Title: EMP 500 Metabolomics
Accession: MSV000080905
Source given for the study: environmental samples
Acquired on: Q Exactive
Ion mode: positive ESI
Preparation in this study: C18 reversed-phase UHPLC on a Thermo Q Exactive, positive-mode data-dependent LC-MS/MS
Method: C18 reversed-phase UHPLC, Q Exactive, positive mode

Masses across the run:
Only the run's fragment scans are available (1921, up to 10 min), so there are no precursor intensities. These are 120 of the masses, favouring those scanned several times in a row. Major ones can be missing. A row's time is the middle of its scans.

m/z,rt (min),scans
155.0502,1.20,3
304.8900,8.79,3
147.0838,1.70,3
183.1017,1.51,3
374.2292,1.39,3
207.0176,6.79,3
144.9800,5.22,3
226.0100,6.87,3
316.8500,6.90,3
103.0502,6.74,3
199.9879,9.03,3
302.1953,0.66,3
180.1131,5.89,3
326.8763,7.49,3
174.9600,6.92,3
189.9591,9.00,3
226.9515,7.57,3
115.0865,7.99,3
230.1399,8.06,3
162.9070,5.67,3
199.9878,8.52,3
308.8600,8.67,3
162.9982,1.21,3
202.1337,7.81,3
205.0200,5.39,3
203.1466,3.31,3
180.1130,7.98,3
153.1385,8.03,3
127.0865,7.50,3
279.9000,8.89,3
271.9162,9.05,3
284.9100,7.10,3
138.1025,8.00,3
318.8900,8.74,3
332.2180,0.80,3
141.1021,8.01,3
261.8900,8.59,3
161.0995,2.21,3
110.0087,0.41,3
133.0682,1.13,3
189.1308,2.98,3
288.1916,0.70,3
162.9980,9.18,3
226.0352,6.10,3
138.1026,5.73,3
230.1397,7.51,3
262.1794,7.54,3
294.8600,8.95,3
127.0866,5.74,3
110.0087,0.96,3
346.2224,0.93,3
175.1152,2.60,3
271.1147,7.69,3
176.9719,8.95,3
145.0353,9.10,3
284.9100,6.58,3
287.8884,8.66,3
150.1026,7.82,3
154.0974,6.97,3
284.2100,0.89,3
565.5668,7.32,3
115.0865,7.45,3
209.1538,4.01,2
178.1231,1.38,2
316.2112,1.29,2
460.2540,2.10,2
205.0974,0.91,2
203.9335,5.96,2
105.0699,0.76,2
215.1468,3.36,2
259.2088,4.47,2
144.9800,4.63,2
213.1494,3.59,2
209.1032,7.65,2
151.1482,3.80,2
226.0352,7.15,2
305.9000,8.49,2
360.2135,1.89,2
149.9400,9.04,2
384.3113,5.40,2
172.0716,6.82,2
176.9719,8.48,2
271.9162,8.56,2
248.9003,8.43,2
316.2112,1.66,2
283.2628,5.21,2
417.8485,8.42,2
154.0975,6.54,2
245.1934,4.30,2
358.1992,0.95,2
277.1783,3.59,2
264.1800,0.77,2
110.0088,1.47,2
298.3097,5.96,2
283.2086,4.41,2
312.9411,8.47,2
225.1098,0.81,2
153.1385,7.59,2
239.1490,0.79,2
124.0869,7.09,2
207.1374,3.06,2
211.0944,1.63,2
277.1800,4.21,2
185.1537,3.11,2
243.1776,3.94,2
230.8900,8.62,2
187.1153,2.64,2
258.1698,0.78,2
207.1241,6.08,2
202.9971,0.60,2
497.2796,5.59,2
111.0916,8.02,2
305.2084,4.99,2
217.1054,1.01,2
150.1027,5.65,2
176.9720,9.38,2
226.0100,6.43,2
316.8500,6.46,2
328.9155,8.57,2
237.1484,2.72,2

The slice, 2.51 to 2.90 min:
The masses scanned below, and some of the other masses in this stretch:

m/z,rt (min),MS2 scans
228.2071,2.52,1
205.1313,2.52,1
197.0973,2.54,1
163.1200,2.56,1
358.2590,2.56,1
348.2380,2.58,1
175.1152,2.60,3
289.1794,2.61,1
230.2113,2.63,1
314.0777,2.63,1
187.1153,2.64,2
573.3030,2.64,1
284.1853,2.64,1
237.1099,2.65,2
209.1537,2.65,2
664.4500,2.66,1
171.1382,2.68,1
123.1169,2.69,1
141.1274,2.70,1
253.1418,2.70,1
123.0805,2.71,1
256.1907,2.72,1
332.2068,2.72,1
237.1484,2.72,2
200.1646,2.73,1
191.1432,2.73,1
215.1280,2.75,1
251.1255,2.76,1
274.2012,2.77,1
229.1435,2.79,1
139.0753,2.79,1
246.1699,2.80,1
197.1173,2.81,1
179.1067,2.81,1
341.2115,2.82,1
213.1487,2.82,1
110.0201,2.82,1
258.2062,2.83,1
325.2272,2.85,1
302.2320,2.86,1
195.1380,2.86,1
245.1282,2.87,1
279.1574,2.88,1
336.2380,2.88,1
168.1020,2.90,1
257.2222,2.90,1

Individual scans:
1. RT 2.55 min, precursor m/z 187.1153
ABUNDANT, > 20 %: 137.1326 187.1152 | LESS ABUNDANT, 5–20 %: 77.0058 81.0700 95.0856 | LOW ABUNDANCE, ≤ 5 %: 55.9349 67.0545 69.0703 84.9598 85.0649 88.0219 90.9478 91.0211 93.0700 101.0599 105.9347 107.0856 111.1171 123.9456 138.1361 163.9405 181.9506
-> Composition C10H19OS+; not identified further.
Fragment ions:
67.0545: C5H7+
69.0703: C5H9+
77.0058: C2H5OS+
81.0700: C6H9+
85.0649: C5H9O+
91.0211: C3H7OS+
93.0700: C7H9+
95.0856: C7H11+
107.0856: C8H11+
111.1171: C8H15+
137.1326: C10H17+
187.1152: C10H19OS+ precursor

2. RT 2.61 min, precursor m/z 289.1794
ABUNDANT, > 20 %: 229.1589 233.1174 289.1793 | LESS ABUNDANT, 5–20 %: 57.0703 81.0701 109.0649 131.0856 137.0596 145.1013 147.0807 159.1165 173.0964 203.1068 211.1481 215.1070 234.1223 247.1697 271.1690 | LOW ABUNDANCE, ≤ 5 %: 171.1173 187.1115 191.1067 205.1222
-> Composition C18H25O3+; not identified further.
Fragment ions:
57.0703: C4H9+
81.0701: C6H9+
109.0649: C7H9O+
131.0856: C10H11+
137.0596: C8H9O2+
145.1013: C11H13+
147.0807: C10H11O+
159.1165: C12H15+
171.1173: C13H15+
173.0964: C12H13O+
187.1115: C13H15O+
191.1067: C12H15O2+
203.1068: C13H15O2+
205.1222: C13H17O2+
211.1481: C16H19+
215.1070: C14H15O2+
229.1589: C16H21O+
233.1174: C14H17O3+
247.1697: C16H23O2+
271.1690: C18H23O2+
289.1793: C18H25O3+ precursor

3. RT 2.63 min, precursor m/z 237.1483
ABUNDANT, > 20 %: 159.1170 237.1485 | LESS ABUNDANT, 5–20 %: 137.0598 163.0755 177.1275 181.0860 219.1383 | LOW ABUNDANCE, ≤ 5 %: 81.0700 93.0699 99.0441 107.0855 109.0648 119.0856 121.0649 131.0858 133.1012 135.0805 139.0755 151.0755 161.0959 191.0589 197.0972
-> Composition C14H21O3+; not identified further.
Fragment ions:
81.0700: C6H9+
93.0699: C7H9+
99.0441: C5H7O2+
107.0855: C8H11+
109.0648: C7H9O+
119.0856: C9H11+
121.0649: C8H9O+
131.0858: C10H11+
133.1012: C10H13+
135.0805: C9H11O+
137.0598: C8H9O2+
139.0755: C8H11O2+
151.0755: C9H11O2+
159.1170: C12H15+
161.0959: C11H13O+
163.0755: C10H11O2+
177.1275: C12H17O+
181.0860: C10H13O3+
219.1383: C14H19O2+
237.1485: C14H21O3+ precursor

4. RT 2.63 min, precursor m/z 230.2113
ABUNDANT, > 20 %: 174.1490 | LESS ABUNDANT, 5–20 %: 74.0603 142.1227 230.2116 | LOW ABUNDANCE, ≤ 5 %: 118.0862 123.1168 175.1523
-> C13H28NO2+; most likely C13H27NO2 as [M+H]+. No structure assigned.
Fragment ions:
74.0603: C3H8NO+
142.1227: C8H16NO+
174.1490: C9H20NO2+
230.2116: C13H28NO2+ precursor

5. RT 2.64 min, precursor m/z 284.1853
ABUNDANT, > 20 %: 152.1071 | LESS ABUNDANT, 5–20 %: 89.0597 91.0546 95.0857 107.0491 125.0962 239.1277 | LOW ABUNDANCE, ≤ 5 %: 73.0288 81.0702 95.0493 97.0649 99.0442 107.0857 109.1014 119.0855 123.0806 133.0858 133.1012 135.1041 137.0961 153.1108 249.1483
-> Composition C15H26NO4+; not identified further.
Fragment ions:
81.0702: C6H9+
91.0546: C7H7+
95.0493: C6H7O+
95.0857: C7H11+
99.0442: C5H7O2+
107.0491: C7H7O+
107.0857: C8H11+
125.0962: C8H13O+
137.0961: C9H13O+
152.1071: C9H14NO+
239.1277: C13H19O4+

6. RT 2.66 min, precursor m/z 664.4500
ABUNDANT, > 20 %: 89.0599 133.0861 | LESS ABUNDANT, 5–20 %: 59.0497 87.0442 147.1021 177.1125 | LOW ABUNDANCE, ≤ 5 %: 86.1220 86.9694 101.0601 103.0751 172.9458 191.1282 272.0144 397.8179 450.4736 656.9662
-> C30H66NO14+; most likely C30H62O14 as [M+NH4]+. No structure assigned.
Fragment ions:
59.0497: C3H7O+
87.0442: C4H7O2+
89.0599: C4H9O2+
103.0751: C5H11O2+
133.0861: C6H13O3+
147.1021: C7H15O3+
177.1125: C8H17O4+

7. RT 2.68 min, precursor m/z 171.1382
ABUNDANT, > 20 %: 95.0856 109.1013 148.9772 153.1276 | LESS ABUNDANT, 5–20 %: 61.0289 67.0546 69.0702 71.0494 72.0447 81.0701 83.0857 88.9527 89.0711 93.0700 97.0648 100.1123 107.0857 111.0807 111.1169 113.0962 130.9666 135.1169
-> C10H19O2+; most likely C10H18O2 as [M+H]+. No structure assigned.
Fragment ions:
61.0289: C2H5O2+
67.0546: C5H7+
69.0702: C5H9+
71.0494: C4H7O+
81.0701: C6H9+
83.0857: C6H11+
93.0700: C7H9+
95.0856: C7H11+
97.0648: C6H9O+
107.0857: C8H11+
109.1013: C8H13+
111.0807: C7H11O+
111.1169: C8H15+
113.0962: C7H13O+
135.1169: C10H15+
153.1276: C10H17O+

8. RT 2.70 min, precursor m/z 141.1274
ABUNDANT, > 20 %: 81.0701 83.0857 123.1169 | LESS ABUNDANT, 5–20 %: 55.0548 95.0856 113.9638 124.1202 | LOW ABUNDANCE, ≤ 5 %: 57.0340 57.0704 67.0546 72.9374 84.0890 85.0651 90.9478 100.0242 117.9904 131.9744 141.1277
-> C9H17O+; most likely C9H16O as [M+H]+. No structure assigned.
Fragment ions:
55.0548: C4H7+
81.0701: C6H9+
83.0857: C6H11+
95.0856: C7H11+
123.1169: C9H15+
141.1277: C9H17O+ precursor

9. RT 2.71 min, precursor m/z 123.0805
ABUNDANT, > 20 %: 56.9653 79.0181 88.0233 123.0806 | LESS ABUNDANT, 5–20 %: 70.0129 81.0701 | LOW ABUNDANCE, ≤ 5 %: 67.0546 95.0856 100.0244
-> C8H11O+; most likely C8H10O as [M+H]+. No structure assigned.
Fragment ions:
79.0181: C5H3O+
81.0701: C6H9+
123.0806: C8H11O+ precursor

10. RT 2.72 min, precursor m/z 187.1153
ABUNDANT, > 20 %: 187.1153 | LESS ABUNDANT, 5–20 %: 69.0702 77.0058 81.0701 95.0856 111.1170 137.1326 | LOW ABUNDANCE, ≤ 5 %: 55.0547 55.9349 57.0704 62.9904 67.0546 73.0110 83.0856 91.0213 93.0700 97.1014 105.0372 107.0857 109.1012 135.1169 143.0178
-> Composition C10H19OS+; not identified further.
Fragment ions:
55.0547: C4H7+
57.0704: C4H9+
62.9904: CH3OS+
67.0546: C5H7+
69.0702: C5H9+
73.0110: C3H5S+
77.0058: C2H5OS+
81.0701: C6H9+
83.0856: C6H11+
91.0213: C3H7OS+
93.0700: C7H9+
95.0856: C7H11+
97.1014: C7H13+
105.0372: C4H9OS+
107.0857: C8H11+
109.1012: C8H13+
111.1170: C8H15+
135.1169: C10H15+
137.1326: C10H17+
187.1153: C10H19OS+ precursor

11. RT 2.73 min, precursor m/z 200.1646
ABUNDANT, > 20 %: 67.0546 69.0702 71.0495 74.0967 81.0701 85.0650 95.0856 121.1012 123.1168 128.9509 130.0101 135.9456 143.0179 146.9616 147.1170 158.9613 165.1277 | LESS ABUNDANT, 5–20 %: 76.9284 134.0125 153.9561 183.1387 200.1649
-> Composition C11H22NO2+; not identified further.
Fragment ions:
67.0546: C5H7+
69.0702: C5H9+
71.0495: C4H7O+
81.0701: C6H9+
85.0650: C5H9O+
95.0856: C7H11+
121.1012: C9H13+
123.1168: C9H15+
147.1170: C11H15+
165.1277: C11H17O+
183.1387: C11H19O2+
200.1649: C11H22NO2+ precursor

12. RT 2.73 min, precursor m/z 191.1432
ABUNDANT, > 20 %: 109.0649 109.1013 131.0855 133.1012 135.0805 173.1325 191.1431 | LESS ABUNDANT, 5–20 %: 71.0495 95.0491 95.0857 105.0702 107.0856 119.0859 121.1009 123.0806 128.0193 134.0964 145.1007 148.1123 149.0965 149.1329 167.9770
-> Composition C13H19O+; not identified further.
Fragment ions:
71.0495: C4H7O+
95.0491: C6H7O+
95.0857: C7H11+
105.0702: C8H9+
107.0856: C8H11+
109.0649: C7H9O+
109.1013: C8H13+
119.0859: C9H11+
121.1009: C9H13+
123.0806: C8H11O+
131.0855: C10H11+
133.1012: C10H13+
135.0805: C9H11O+
145.1007: C11H13+
149.0965: C10H13O+
149.1329: C11H17+
173.1325: C13H17+
191.1431: C13H19O+ precursor

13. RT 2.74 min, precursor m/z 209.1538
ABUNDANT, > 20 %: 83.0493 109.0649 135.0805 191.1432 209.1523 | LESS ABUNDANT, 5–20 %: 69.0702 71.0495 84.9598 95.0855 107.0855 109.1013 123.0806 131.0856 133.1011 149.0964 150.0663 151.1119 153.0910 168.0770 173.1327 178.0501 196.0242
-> Composition C13H21O2+; not identified further.
Fragment ions:
69.0702: C5H9+
71.0495: C4H7O+
83.0493: C5H7O+
95.0855: C7H11+
107.0855: C8H11+
109.0649: C7H9O+
109.1013: C8H13+
123.0806: C8H11O+
131.0856: C10H11+
133.1011: C10H13+
135.0805: C9H11O+
149.0964: C10H13O+
151.1119: C10H15O+
153.0910: C9H13O2+
173.1327: C13H17+
191.1432: C13H19O+
209.1523: C13H21O2+ precursor

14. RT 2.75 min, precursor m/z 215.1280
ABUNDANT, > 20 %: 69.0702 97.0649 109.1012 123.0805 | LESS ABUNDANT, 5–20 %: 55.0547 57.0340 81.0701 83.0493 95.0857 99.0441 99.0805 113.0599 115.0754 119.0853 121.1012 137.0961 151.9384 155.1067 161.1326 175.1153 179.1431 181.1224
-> C11H19O4+; most likely C11H18O4 as [M+H]+. No structure assigned.
Fragment ions:
55.0547: C4H7+
57.0340: C3H5O+
69.0702: C5H9+
81.0701: C6H9+
83.0493: C5H7O+
95.0857: C7H11+
97.0649: C6H9O+
99.0441: C5H7O2+
99.0805: C6H11O+
109.1012: C8H13+
113.0599: C6H9O2+
115.0754: C6H11O2+
119.0853: C9H11+
121.1012: C9H13+
123.0805: C8H11O+
137.0961: C9H13O+
155.1067: C9H15O2+

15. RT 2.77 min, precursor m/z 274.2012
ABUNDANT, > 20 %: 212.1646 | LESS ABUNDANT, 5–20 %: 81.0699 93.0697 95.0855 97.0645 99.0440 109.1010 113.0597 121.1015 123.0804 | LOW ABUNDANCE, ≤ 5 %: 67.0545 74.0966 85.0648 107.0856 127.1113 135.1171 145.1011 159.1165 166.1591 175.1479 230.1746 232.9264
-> Composition C14H28NO4+; not identified further.
Fragment ions:
67.0545: C5H7+
81.0699: C6H9+
93.0697: C7H9+
95.0855: C7H11+
97.0645: C6H9O+
99.0440: C5H7O2+
109.1010: C8H13+
113.0597: C6H9O2+
121.1015: C9H13+
123.0804: C8H11O+
159.1165: C12H15+
166.1591: C11H20N+
175.1479: C13H19+
212.1646: C12H22NO2+

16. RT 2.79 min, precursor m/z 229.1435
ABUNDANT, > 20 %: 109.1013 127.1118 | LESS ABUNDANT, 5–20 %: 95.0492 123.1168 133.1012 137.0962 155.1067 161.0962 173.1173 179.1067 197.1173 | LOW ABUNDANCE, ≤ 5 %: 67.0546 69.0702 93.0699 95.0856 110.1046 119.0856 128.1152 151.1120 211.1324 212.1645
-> C12H21O4+; most likely C12H20O4 as [M+H]+. No structure assigned.
Fragment ions:
95.0492: C6H7O+
95.0856: C7H11+
109.1013: C8H13+
119.0856: C9H11+
123.1168: C9H15+
127.1118: C8H15O+
133.1012: C10H13+
137.0962: C9H13O+
155.1067: C9H15O2+
161.0962: C11H13O+
173.1173: C9H17O3+
179.1067: C11H15O2+
197.1173: C11H17O3+

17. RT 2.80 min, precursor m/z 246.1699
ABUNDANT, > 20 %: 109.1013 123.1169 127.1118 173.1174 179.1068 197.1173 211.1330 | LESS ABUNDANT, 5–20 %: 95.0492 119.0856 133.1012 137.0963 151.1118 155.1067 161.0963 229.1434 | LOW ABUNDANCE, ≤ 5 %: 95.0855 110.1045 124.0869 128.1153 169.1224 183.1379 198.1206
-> Appears at about the same time as scan 16, and together they fit one molecule, C12H20O4, as [M+H]+ there and [M+NH4]+ here. So this ion is probably C12H24NO4+.
Fragment ions:
95.0492: C6H7O+
95.0855: C7H11+
109.1013: C8H13+
119.0856: C9H11+
123.1169: C9H15+
127.1118: C8H15O+
133.1012: C10H13+
137.0963: C9H13O+
151.1118: C10H15O+
155.1067: C9H15O2+
161.0963: C11H13O+
173.1174: C9H17O3+
179.1068: C11H15O2+
197.1173: C11H17O3+
211.1330: C12H19O3+
229.1434: C12H21O4+

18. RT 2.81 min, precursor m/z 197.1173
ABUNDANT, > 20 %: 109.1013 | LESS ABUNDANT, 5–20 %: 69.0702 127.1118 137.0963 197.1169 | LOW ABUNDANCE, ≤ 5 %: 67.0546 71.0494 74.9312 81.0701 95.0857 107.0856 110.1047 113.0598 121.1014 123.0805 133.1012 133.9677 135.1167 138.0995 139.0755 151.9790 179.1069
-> Composition C11H17O3+; not identified further.
Fragment ions:
69.0702: C5H9+
95.0857: C7H11+
109.1013: C8H13+
121.1014: C9H13+
127.1118: C8H15O+
137.0963: C9H13O+
197.1169: C11H17O3+ precursor

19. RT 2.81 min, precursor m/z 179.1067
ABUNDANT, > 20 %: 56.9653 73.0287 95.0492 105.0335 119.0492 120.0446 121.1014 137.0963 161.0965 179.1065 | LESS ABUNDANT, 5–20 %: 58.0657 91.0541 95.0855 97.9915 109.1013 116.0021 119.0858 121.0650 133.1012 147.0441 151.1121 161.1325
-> Composition C11H15O2+; not identified further.
Fragment ions:
73.0287: C3H5O2+
91.0541: C7H7+
95.0492: C6H7O+
95.0855: C7H11+
105.0335: C7H5O+
109.1013: C8H13+
119.0492: C8H7O+
119.0858: C9H11+
121.0650: C8H9O+
121.1014: C9H13+
133.1012: C10H13+
137.0963: C9H13O+
151.1121: C10H15O+
161.0965: C11H13O+
179.1065: C11H15O2+ precursor

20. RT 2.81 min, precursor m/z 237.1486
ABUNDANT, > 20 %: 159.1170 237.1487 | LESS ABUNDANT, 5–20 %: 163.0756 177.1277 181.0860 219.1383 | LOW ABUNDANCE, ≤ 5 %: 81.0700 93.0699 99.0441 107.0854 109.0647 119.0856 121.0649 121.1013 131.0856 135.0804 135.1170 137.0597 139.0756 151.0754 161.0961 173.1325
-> C14H21O3+; most likely C14H20O3 as [M+H]+. No structure assigned.
Fragment ions:
81.0700: C6H9+
93.0699: C7H9+
99.0441: C5H7O2+
107.0854: C8H11+
109.0647: C7H9O+
119.0856: C9H11+
121.0649: C8H9O+
121.1013: C9H13+
131.0856: C10H11+
135.0804: C9H11O+
135.1170: C10H15+
137.0597: C8H9O2+
139.0756: C8H11O2+
151.0754: C9H11O2+
159.1170: C12H15+
161.0961: C11H13O+
163.0756: C10H11O2+
173.1325: C13H17+
177.1277: C12H17O+
181.0860: C10H13O3+
219.1383: C14H19O2+
237.1487: C14H21O3+ precursor

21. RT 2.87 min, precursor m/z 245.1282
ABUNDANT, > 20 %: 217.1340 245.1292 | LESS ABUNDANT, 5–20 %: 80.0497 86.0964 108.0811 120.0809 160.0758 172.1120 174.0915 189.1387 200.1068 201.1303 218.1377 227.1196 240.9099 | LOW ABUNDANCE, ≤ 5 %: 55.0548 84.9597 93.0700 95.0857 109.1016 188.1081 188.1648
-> Composition C14H17N2O2+; not identified further.
Fragment ions:
80.0497: C5H6N+
86.0964: C5H12N+
108.0811: C7H10N+
120.0809: C8H10N+
160.0758: C10H10NO+
172.1120: C12H14N+
174.0915: C11H12NO+
189.1387: C12H17N2+
200.1068: C13H14NO+
217.1340: C13H17N2O+
245.1292: C14H17N2O2+ precursor

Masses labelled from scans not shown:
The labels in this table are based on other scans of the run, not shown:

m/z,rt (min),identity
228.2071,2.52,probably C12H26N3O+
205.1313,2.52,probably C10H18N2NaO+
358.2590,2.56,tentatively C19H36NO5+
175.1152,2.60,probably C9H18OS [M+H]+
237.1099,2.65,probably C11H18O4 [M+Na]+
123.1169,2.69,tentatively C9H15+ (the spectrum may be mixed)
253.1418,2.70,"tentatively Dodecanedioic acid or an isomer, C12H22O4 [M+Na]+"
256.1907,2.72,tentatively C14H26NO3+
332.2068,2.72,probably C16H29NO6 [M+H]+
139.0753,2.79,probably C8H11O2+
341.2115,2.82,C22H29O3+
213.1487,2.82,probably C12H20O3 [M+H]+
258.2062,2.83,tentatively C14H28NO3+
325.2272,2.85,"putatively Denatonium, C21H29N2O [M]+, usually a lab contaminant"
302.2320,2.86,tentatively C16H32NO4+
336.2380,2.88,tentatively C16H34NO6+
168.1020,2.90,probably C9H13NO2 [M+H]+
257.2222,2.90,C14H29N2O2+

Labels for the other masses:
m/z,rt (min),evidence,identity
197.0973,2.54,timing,probably [M+Na]+ of the molecule that gives 175.1152 (C9H18OS)
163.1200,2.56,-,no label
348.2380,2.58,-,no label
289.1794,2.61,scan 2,C18H25O3+
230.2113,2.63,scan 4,probably C13H27NO2 [M+H]+
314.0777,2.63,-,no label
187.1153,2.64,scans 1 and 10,C10H19OS+
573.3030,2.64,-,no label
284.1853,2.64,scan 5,C15H26NO4+
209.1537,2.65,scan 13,C13H21O2+
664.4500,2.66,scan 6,probably C30H62O14 [M+NH4]+
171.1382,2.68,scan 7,probably C10H18O2 [M+H]+
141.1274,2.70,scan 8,probably C9H16O [M+H]+
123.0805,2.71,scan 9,probably C8H10O [M+H]+
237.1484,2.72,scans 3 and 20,probably C14H20O3 [M+H]+
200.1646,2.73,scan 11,C11H22NO2+
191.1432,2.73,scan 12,C13H19O+
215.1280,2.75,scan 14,probably C11H18O4 [M+H]+
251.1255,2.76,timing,probably [M+Na]+ of the molecule that gives 229.1435 (C12H20O4)
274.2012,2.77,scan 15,C14H28NO4+
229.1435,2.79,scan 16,probably C12H20O4 [M+H]+
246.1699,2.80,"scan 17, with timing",probably [M+NH4]+ of the molecule that gives 229.1435 (C12H20O4)
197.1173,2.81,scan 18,C11H17O3+
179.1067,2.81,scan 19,C11H15O2+
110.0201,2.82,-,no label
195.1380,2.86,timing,probably [M+H-H2O]+ of the molecule that gives 213.1487 (C12H20O3)
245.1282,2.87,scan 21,C14H17N2O2+
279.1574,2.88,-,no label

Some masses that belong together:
- At 2.60 min, 2 masses probably come from one molecule, C9H18OS: 175.1152 [M+H]+ and 197.0973 [M+Na]+.
- At 2.79 min, 3 masses probably come from one molecule, C12H20O4: 229.1435 [M+H]+, 251.1255 [M+Na]+ and 246.1699 [M+NH4]+.
- At 2.82 min, 2 masses probably come from one molecule, C12H20O3: 213.1487 [M+H]+ and 195.1380 [M+H-H2O]+.